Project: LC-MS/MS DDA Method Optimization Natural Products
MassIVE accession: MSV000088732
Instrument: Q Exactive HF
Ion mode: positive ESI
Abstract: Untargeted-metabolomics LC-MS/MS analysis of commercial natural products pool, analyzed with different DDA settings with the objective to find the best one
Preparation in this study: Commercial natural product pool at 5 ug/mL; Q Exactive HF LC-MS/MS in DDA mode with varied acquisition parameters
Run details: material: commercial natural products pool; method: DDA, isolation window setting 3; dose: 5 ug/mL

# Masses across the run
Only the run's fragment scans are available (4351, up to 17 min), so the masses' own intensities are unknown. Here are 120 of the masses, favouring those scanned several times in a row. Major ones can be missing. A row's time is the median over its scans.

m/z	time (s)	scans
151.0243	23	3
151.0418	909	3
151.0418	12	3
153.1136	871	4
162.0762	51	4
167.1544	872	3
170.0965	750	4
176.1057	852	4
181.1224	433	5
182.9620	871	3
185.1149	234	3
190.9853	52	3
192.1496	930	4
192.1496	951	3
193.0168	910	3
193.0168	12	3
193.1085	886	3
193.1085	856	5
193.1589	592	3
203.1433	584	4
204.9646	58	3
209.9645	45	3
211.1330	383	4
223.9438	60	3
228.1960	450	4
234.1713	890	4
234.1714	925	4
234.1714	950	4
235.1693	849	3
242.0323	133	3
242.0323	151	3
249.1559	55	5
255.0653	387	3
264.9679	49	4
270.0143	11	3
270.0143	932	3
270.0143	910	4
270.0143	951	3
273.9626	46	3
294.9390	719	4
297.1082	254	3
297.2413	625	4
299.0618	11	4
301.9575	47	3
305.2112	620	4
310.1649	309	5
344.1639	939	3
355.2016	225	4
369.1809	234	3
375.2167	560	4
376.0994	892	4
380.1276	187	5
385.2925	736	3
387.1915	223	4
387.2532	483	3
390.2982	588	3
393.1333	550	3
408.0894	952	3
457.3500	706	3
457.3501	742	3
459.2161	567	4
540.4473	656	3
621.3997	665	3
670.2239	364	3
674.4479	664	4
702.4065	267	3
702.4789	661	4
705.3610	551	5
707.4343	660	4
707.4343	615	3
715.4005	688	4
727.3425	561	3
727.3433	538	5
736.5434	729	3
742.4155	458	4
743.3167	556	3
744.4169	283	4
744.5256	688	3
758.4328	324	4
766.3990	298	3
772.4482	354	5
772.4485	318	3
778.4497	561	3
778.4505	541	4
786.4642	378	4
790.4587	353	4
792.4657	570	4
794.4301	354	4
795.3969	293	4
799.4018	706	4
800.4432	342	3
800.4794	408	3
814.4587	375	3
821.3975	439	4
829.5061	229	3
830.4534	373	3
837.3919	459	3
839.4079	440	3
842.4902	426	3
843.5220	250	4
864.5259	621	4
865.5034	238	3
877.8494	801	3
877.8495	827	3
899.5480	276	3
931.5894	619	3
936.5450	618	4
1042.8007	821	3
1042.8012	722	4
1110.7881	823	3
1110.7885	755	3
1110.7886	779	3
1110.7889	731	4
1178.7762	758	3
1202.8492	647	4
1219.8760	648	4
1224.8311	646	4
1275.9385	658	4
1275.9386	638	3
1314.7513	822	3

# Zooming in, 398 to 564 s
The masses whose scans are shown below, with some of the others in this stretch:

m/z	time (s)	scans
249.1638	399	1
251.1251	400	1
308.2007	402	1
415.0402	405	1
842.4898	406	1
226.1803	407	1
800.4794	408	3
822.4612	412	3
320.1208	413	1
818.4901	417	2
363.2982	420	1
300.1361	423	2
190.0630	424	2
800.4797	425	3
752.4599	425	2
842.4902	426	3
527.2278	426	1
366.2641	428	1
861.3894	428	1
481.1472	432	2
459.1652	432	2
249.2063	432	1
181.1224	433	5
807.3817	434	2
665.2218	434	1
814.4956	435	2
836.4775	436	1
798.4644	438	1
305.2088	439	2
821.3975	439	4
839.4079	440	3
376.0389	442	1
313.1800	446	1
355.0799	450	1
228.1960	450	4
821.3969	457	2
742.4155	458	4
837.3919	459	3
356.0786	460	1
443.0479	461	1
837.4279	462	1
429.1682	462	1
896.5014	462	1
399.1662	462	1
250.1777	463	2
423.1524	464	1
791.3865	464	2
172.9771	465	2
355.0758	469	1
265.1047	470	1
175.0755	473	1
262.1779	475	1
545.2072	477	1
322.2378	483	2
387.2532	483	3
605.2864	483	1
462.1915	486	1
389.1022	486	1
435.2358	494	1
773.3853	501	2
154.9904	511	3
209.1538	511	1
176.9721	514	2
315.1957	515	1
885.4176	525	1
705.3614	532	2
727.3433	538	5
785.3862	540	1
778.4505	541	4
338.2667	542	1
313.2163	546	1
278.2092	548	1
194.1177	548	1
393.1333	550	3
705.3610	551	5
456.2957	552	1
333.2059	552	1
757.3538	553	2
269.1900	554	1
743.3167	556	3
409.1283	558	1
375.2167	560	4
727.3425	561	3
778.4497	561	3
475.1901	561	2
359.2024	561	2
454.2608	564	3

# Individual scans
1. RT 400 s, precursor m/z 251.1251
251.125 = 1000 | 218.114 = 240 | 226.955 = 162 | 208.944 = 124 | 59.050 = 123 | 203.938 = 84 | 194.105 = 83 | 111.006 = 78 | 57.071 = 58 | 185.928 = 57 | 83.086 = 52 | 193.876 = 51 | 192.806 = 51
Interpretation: Best ion formula, uncertain: C12H20NaO4+. A better scan would help confirm this.

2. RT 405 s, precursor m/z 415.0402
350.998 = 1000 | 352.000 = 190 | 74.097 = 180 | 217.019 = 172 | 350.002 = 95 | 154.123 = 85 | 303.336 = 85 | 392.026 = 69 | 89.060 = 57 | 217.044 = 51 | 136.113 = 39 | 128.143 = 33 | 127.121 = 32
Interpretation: Low-mass fragments fit 154.123 C9H16NO+, 89.060 C4H9O2+, 74.097 C4H12N+.

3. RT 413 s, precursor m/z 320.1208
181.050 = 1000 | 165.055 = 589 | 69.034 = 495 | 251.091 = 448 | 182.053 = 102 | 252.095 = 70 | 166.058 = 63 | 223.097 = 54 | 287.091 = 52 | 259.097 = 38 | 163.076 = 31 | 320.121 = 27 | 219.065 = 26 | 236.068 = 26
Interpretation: Tentatively Dechlorogriseofulvin, COC1=CC(=O)CC(C)C12Oc1cc(OC)cc(OC)c1C2=O (C17H18O6, [M+H]+). The selected precursor is its M+1 isotope peak.

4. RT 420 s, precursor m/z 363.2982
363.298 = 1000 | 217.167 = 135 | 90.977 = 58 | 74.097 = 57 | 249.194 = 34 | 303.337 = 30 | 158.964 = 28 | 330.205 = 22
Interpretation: The ion is C20H40N2NaO2+. Another ion of the same compound would help confirm this.

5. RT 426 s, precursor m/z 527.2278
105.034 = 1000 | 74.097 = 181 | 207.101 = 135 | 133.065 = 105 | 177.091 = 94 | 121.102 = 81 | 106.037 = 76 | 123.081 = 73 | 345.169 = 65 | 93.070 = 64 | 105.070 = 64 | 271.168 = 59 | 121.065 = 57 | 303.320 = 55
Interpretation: Tentatively 10-Deacetylbaccatin III, CC(=O)OC12COC1CC(O)C1(C)C(=O)C(O)C3=C(C)C(O)CC(O)(C(OC(=O)c4ccccc4)C21)C3(C)C (C29H36O10, [M+H-H2O]+). Likely class: Prenol lipids.
Chance of each structure:
  10-Deacetylbaccatin III, CC(=O)OC12COC1CC(O)C1(C)C(=O)C(O)C3=C(C)C(O)CC(O)(C(OC(=O)c4ccccc4)C21)C3(C)C as [M+H-H2O]+, p=63%
  CC(=O)OC12COC1CC(O)C1(C)C(=O)CC3=C(C)C(=O)CC(O)(C(OC(=O)c4ccccc4)C21)C3(C)C as [M+H]+, p=13%
  something else, p=24%
Peak assignments:
  m/z 93.070 C7H9+
  m/z 105.034 C7H5O+
  m/z 105.070 C8H9+
  m/z 121.065 C8H9O+
  m/z 121.102 C9H13+
  m/z 123.081 C8H11O+
  m/z 133.065 C9H9O+
  m/z 177.091 C11H13O2+
  m/z 207.101 C12H15O3+

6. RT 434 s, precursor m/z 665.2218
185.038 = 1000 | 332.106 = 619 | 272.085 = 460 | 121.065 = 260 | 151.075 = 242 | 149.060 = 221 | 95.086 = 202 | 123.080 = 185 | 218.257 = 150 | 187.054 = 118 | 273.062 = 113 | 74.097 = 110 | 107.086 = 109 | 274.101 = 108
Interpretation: Low-mass fragments fit 123.080 C8H11O+, 121.065 C8H9O+, 107.086 C8H11+, 95.086 C7H11+, 74.097 C4H12N+.

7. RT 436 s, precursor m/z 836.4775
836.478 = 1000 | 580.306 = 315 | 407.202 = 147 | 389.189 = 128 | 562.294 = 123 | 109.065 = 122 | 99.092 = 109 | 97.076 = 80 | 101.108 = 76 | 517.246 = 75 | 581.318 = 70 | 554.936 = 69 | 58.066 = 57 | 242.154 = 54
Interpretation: The ion is C42H71NNaO14+. Another ion of the same compound would help confirm this.

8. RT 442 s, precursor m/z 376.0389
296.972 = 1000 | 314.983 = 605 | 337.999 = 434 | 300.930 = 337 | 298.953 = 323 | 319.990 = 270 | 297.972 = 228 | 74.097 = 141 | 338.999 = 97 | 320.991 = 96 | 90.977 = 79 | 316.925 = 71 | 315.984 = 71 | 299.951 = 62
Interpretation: Reads as inorganic or metal-containing ion.

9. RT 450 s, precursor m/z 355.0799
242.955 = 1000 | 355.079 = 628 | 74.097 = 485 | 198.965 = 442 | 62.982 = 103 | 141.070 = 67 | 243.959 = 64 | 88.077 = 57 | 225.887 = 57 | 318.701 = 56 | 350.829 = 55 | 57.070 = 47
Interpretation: Low-mass fragments fit 141.070 C11H9+, 74.097 C4H12N+.

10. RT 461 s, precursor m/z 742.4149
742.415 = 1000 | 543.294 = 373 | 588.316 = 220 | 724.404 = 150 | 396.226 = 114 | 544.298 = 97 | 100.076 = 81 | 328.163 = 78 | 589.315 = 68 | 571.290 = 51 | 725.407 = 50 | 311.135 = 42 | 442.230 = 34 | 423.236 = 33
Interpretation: Likely Carfilzomib, CC(C)CC(NC(=O)C(CCc1ccccc1)NC(=O)CN1CCOCC1)C(=O)NC(Cc1ccccc1)C(=O)NC(CC(C)C)C(=O)C1(C)CO1 or a close isomer (C40H57N5O7, [M+Na]+).
Peak assignments:
  m/z 100.076 C5H10NO+
  m/z 311.135 C13H19N4O5+
  m/z 328.163 C13H22N5O5+
  m/z 442.230 C19H32N5O7+
  m/z 543.294 C30H40N4NaO4+ loss of C10H17NO3
  m/z 571.290 C31H40N4NaO5+ loss of C9H17NO2
  m/z 588.316 C31H43N5NaO5+ loss of C9H14O2
  m/z 589.315 C34H46NaO7+ loss of C6H11N5
  m/z 742.415 C40H57N5NaO7+ precursor

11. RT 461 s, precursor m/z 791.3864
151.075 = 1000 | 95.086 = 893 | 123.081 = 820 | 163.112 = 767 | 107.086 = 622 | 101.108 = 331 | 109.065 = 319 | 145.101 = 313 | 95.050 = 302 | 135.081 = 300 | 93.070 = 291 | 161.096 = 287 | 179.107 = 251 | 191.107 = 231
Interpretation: Tentatively COC1C=COC2(C)Oc3c(C)c(O)c4c(O)c(c5c(c4c3C2=O)=NC2(CCNCC2)N=5)NC(=O)C(C)=CC=CC(C)C(O)C(C)C(O)C(C)C(OC(C)=O)C1C or a related isomer (C42H54N4O11, [M+H]+).
Peak assignments:
  m/z 93.070 C7H9+
  m/z 95.050 C6H7O+
  m/z 95.086 C7H11+
  m/z 101.108 C5H13N2+
  m/z 107.086 C8H11+
  m/z 109.065 C7H9O+
  m/z 123.081 C8H11O+
  m/z 135.081 C9H11O+
  m/z 145.101 C11H13+
  m/z 151.075 C9H11O2+
  m/z 161.096 C11H13O+
  m/z 163.112 C11H15O+
  m/z 179.107 C11H15O2+
  m/z 191.107 C12H15O2+

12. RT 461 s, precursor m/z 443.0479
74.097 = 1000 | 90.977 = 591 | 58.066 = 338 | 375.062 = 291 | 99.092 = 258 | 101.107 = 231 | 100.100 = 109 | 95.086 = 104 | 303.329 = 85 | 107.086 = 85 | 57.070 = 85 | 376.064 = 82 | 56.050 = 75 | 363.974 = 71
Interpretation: Low-mass fragments fit 107.086 C8H11+, 101.107 C5H13N2+, 99.092 C5H11N2+, 95.086 C7H11+, 74.097 C4H12N+, 57.070 C4H9+.

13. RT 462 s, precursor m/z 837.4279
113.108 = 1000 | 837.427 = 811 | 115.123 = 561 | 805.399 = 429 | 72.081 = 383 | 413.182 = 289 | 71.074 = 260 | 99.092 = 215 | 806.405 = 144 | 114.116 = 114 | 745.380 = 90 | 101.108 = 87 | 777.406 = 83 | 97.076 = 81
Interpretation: C44H61N4O12+; most likely C44H60N4O12 as [M+H]+. No structure assigned.
Chance of each structure for C44H60N4O12 [M+H]+:
  Rifametane, CCN(CC)C(C)=NN=Cc1c2c(O)c3c(O)c(C)c4c(c3c1O)C(=O)C(C)(OC=CC(OC)C(C)C(OC(C)=O)C(C)C(O)C(C)C(O)C(C)C=CC=C(C)C(=O)N2)O4, p=13%
  CCN1CCN(N=Cc2c3c(O)c4c(O)c(C)c5c(c4c2O)C(=O)C(C)(OC=CC(OC)C(C)C(OC(C)=O)C(C)C(O)C(C)C(O)C(C)C=CC=C(C)C(=O)N3)O5)CC1, p=11%
  something else, p=76%
Peak assignments:
  m/z 72.081 C4H10N+
  m/z 97.076 C5H9N2+
  m/z 99.092 C5H11N2+
  m/z 101.108 C5H13N2+
  m/z 113.108 C6H13N2+
  m/z 115.123 C6H15N2+
  m/z 413.182 C20H29O9+
  m/z 837.427 C44H61N4O12+ precursor

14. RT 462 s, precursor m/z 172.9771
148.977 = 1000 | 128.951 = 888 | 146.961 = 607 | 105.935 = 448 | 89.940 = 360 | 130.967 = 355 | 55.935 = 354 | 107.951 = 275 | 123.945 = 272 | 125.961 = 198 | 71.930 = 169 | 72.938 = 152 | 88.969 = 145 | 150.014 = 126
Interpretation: Reads as inorganic or metal-containing ion.

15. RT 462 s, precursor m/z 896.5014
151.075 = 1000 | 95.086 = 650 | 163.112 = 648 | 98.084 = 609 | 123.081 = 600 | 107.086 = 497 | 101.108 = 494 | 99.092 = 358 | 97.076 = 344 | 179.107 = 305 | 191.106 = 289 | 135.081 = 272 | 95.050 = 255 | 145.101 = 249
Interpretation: Low-mass fragments fit 163.112 C11H15O+, 145.101 C11H13+, 135.081 C9H11O+, 123.081 C8H11O+, 107.086 C8H11+, 101.108 C5H13N2+, 97.076 C5H9N2+, 95.086 C7H11+, 95.050 C6H7O+.

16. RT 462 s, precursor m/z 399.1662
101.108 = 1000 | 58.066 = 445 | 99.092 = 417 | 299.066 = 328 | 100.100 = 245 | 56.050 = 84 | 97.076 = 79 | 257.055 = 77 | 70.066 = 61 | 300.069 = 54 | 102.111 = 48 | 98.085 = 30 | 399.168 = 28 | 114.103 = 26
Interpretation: Low-mass fragments fit 101.108 C5H13N2+, 99.092 C5H11N2+, 97.076 C5H9N2+, 70.066 C4H8N+.

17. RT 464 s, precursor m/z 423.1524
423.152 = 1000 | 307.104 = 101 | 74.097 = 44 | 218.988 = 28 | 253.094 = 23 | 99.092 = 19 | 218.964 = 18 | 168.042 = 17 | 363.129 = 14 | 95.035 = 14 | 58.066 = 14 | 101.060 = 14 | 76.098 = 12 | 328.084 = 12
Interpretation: The ion is C21H24N2NaO6+. Another ion of the same compound would help confirm this.

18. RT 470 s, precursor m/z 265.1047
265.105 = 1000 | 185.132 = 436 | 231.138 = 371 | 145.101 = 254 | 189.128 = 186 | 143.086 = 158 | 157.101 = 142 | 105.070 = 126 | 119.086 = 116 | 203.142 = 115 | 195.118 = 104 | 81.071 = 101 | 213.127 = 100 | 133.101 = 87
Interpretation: Low-mass fragments fit 133.101 C10H13+, 119.086 C9H11+, 105.070 C8H9+, 81.071 C6H9+.

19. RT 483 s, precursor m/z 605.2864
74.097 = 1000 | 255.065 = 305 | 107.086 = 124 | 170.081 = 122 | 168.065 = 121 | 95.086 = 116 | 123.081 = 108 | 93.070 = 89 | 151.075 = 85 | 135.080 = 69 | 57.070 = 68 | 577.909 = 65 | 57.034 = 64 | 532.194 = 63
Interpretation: Low-mass fragments fit 170.081 C8H12NO3+, 123.081 C8H11O+, 107.086 C8H11+, 95.086 C7H11+, 93.070 C7H9+, 57.070 C4H9+.

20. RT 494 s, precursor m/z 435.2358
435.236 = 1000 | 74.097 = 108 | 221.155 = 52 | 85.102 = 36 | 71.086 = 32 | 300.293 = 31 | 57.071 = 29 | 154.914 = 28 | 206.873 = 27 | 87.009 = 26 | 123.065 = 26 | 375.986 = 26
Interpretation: Low-mass fragments fit 85.102 C6H13+, 74.097 C4H12N+.

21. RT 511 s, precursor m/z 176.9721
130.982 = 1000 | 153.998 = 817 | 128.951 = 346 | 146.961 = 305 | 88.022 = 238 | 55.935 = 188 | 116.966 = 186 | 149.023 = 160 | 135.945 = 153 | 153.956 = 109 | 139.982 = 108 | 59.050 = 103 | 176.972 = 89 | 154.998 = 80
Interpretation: Reads as inorganic or metal-containing ion.

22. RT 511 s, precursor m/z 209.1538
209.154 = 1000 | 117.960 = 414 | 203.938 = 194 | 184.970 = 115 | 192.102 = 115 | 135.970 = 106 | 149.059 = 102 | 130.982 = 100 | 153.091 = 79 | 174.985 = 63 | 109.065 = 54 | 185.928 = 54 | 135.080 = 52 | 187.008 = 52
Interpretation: Best ion formula, uncertain: C13H21O2+. The call may need more than this one scan. Some main peaks are unassigned, so the spectrum may be mixed.

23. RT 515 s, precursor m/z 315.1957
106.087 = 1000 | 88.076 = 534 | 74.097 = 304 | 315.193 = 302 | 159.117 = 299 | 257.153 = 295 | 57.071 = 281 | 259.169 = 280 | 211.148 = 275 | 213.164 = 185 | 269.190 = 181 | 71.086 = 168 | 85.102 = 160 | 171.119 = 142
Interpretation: Best ion formula, uncertain: C20H27O3+.

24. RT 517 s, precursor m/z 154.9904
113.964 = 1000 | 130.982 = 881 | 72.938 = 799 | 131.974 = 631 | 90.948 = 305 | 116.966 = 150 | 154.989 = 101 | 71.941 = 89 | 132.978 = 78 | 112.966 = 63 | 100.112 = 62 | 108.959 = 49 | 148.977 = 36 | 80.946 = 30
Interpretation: Reads as inorganic or metal-containing ion.

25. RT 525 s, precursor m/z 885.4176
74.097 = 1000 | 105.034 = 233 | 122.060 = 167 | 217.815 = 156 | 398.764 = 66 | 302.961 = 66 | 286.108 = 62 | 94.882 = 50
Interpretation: Low-mass fragments fit 122.060 C7H8NO+, 74.097 C4H12N+.

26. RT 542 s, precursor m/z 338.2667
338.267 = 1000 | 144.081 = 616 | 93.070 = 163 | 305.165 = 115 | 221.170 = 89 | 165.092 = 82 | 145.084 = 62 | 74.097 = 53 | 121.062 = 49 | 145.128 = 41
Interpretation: Low-mass fragments fit 93.070 C7H9+, 74.097 C4H12N+.

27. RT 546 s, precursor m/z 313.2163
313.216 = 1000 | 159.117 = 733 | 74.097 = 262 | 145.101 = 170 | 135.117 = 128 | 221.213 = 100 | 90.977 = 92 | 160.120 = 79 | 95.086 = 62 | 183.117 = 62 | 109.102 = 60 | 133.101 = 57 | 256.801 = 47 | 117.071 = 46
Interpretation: The ion is C21H29O2+. A better scan would help confirm this.
Peak assignments:
  m/z 95.086 C7H11+
  m/z 109.102 C8H13+
  m/z 117.071 C9H9+ loss of C12H20O2
  m/z 133.101 C10H13+ loss of C11H16O2
  m/z 135.117 C10H15+ loss of C11H14O2
  m/z 145.101 C11H13+ loss of C10H16O2
  m/z 159.117 C12H15+ loss of C9H14O2
  m/z 183.117 C14H15+ loss of C7H14O2
  m/z 313.216 C21H29O2+ precursor

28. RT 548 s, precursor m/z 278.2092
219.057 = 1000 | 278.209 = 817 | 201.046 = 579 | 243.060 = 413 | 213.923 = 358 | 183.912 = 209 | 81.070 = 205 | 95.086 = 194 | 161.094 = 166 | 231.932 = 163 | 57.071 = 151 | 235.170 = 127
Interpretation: Low-mass fragments fit 95.086 C7H11+, 81.070 C6H9+.

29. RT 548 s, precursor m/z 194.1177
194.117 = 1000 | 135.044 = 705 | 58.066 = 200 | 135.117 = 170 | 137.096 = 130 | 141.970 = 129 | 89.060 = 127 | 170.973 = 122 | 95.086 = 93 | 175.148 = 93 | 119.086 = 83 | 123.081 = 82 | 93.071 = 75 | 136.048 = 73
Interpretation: The ion is C11H16NO2+.
Chance of each structure:
  (3-carboxyphenyl)methyl-trimethylazanium, C[N+](C)(C)Cc1cccc(C(=O)O)c1 as [M]+, p=41%
  (4-carboxyphenyl)methyl-trimethylazanium, C[N+](C)(C)Cc1ccc(C(=O)O)cc1 as [M]+, p=11%
  3,4-Methylenedioxy-N-methylamphetamine (MDMA), CNC(C)Cc1ccc2c(c1)OCO2 as [M+H]+, p=5%
  something else, p=43%
Peak assignments:
  m/z 58.066 C3H8N+ loss of C8H8O2
  m/z 93.071 C7H9+ loss of C4H7NO2
  m/z 95.086 C7H11+ loss of C4H5NO2
  m/z 119.086 C9H11+ loss of C2H5NO2
  m/z 123.081 C8H11O+ loss of C3H5NO
  m/z 135.044 C8H7O2+ loss of C3H9N
  m/z 135.117 C10H15+ loss of CHNO2
  m/z 137.096 C9H13O+ loss of C2H3NO
  m/z 194.117 C11H16NO2+ precursor

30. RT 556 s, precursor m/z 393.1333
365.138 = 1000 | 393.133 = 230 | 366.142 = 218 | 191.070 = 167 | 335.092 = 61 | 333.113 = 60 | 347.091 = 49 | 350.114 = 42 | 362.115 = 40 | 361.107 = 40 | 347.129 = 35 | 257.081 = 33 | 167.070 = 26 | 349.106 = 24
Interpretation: Putatively Tephrosin (C23H22O7, [M+H-H2O]+): COc1cc2c(cc1OC)C1(O)C(=O)c3ccc4c(c3OC1CO2)C=CC(C)(C)O4 Ambiguous: Sarcolobine (COc1cc2c(cc1OC)C1(O)C(=O)c3ccc4c(c3OC1CO2)C1C(O4)C1(C)C) fits too.
Peak assignments:
  m/z 167.070 C9H11O3+
  m/z 191.070 C11H11O3+
  m/z 257.081 C15H13O4+ loss of C8H8O2
  m/z 333.113 C21H17O4+ loss of C2H4O2
  m/z 335.092 C20H15O5+ loss of C3H6O
  m/z 347.129 C22H19O4+ loss of CH2O2
  m/z 361.107 C22H17O5+ loss of CH4O
  m/z 365.138 C22H21O5+ loss of CO
  m/z 393.133 C23H21O6+ precursor

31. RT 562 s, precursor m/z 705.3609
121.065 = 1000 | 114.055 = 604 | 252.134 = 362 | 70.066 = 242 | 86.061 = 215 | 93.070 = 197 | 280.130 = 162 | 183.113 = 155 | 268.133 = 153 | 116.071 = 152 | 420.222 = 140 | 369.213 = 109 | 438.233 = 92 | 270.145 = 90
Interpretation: Tentatively Antibiotic A-54556B, CC=CC=CC=CC(=O)NC(Cc1ccccc1)C(=O)NC1COC(=O)C2CCCN2C(=O)C(C)NC(=O)C(C)N(C)C(=O)C2CCCN2C1=O or a related isomer (C37H48N6O8, [M+H]+). Likely class: Peptidomimetics.
Peak assignments:
  m/z 70.066 C4H8N+
  m/z 86.061 C4H8NO+
  m/z 93.070 C7H9+
  m/z 114.055 C5H8NO2+
  m/z 116.071 C5H10NO2+
  m/z 121.065 C8H9O+
  m/z 183.113 C9H15N2O2+
  m/z 252.134 C12H18N3O3+
  m/z 268.133 C17H18NO2+
  m/z 270.145 C12H20N3O4+
  m/z 280.130 C13H18N3O4+
  m/z 420.222 C17H32N4O8+•

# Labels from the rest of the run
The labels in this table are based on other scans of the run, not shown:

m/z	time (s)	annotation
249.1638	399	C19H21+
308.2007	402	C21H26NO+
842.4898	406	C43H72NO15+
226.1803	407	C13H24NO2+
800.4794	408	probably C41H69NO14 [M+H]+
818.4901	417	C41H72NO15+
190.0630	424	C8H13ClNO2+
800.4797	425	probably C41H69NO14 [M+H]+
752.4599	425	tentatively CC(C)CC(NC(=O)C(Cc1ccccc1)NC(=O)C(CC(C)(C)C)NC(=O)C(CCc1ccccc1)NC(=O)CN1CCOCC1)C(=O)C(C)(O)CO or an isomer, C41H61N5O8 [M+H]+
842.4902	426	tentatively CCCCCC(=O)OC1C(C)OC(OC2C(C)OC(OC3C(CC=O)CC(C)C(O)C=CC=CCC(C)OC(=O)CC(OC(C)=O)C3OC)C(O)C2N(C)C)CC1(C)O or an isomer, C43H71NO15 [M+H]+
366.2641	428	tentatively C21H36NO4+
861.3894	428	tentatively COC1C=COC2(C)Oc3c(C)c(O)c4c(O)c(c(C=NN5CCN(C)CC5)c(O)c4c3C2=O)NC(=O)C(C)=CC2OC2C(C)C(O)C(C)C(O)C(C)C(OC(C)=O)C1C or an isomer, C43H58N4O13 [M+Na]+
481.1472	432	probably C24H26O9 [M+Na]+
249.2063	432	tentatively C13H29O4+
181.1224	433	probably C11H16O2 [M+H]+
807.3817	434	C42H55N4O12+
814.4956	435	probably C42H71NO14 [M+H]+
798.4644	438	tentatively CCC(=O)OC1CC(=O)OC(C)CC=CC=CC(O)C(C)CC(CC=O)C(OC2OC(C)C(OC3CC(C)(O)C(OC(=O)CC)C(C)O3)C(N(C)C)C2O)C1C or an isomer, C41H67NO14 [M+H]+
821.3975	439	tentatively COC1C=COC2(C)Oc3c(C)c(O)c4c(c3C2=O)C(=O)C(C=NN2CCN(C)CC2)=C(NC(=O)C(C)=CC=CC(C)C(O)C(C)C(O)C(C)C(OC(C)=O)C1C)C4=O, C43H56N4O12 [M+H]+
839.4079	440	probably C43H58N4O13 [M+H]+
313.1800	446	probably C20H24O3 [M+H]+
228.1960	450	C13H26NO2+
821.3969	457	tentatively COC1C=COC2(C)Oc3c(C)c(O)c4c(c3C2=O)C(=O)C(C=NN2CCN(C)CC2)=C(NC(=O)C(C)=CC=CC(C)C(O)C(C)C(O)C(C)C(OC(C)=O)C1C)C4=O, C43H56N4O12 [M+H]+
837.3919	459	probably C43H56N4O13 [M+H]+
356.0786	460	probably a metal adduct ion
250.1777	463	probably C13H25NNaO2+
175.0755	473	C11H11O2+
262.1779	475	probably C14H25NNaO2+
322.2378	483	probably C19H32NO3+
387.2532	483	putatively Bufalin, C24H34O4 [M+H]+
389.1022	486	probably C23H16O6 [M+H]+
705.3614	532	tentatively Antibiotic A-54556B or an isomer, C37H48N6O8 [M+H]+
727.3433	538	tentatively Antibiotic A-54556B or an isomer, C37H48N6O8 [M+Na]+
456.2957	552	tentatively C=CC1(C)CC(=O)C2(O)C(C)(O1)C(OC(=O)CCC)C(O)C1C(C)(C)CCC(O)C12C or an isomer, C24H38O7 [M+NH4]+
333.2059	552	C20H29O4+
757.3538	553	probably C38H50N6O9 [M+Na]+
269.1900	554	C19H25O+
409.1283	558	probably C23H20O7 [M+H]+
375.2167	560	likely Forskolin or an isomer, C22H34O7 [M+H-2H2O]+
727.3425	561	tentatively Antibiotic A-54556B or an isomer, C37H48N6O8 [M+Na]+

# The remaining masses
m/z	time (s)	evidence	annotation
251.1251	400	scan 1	tentatively C12H20NaO4+
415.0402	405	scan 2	unlabelled
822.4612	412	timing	probably [M+Na]+ of the molecule that gives 800.4794 (C41H69NO14)
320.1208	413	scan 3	perhaps an isotope peak of C17H19O6+
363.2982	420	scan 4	probably C20H40N2NaO2+
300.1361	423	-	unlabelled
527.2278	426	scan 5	tentatively 10-Deacetylbaccatin III, C29H36O10 [M+H-H2O]+
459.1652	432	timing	probably [M+H]+ of the molecule that gives 481.1472 (C24H26O9)
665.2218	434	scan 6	unlabelled
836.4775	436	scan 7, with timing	probably [M+Na]+ of the molecule that gives 814.4956 (C42H71NO14)
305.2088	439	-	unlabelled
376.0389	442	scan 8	probably an inorganic or metal-containing ion
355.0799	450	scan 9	unlabelled
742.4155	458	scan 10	likely Carfilzomib or an isomer, C40H57N5O7 [M+Na]+
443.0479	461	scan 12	unlabelled
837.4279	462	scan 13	probably C44H60N4O12 [M+H]+
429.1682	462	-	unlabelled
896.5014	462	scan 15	unlabelled
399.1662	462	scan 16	unlabelled
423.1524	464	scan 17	probably C21H24N2NaO6+
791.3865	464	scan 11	tentatively COC1C=COC2(C)Oc3c(C)c(O)c4c(O)c(c5c(c4c3C2=O)=NC2(CCNCC2)N=5)NC(=O)C(C)=CC=CC(C)C(O)C(C)C(O)C(C)C(OC(C)=O)C1C or an isomer, C42H54N4O11 [M+H]+
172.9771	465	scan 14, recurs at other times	probably an inorganic or metal-containing ion (perhaps background, or a peak's tail)
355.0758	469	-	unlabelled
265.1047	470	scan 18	unlabelled
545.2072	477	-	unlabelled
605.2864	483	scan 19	unlabelled
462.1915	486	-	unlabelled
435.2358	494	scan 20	unlabelled
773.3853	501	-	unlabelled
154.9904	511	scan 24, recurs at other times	probably an inorganic or metal-containing ion (perhaps background, or a peak's tail)
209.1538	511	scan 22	tentatively C13H21O2+ (the spectrum may be mixed)
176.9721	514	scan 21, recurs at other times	probably an inorganic or metal-containing ion (perhaps background, or a peak's tail)
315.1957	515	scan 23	tentatively C20H27O3+
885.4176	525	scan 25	unlabelled
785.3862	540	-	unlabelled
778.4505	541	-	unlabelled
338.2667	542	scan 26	unlabelled
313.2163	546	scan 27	probably C21H29O2+
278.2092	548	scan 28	unlabelled
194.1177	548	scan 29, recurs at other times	C11H16NO2+ (perhaps background, or a peak's tail)
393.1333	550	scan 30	putatively Tephrosin or an isomer, C23H22O7 [M+H-H2O]+
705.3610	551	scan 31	tentatively Antibiotic A-54556B or an isomer, C37H48N6O8 [M+H]+
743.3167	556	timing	probably [M+K]+ of the molecule that gives 705.3610 (tentatively Antibiotic A-54556B or an isomer)
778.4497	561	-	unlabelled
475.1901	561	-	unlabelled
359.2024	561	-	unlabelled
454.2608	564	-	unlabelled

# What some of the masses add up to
- At 408 s, 2 masses probably come from one molecule, C41H69NO14: 800.4794 [M+H]+ and 822.4612 [M+Na]+.
- At 432 s, 2 masses probably come from one molecule, C24H26O9: 481.1472 [M+Na]+ and 459.1652 [M+H]+.
- At 435 s, 2 masses probably come from one molecule, C42H71NO14: 814.4956 [M+H]+ and 836.4775 [M+Na]+.
- At 551 s, 2 masses probably come from one molecule, tentatively Antibiotic A-54556B or an isomer (C37H48N6O8): 705.3610 [M+H]+ and 743.3167 [M+K]+.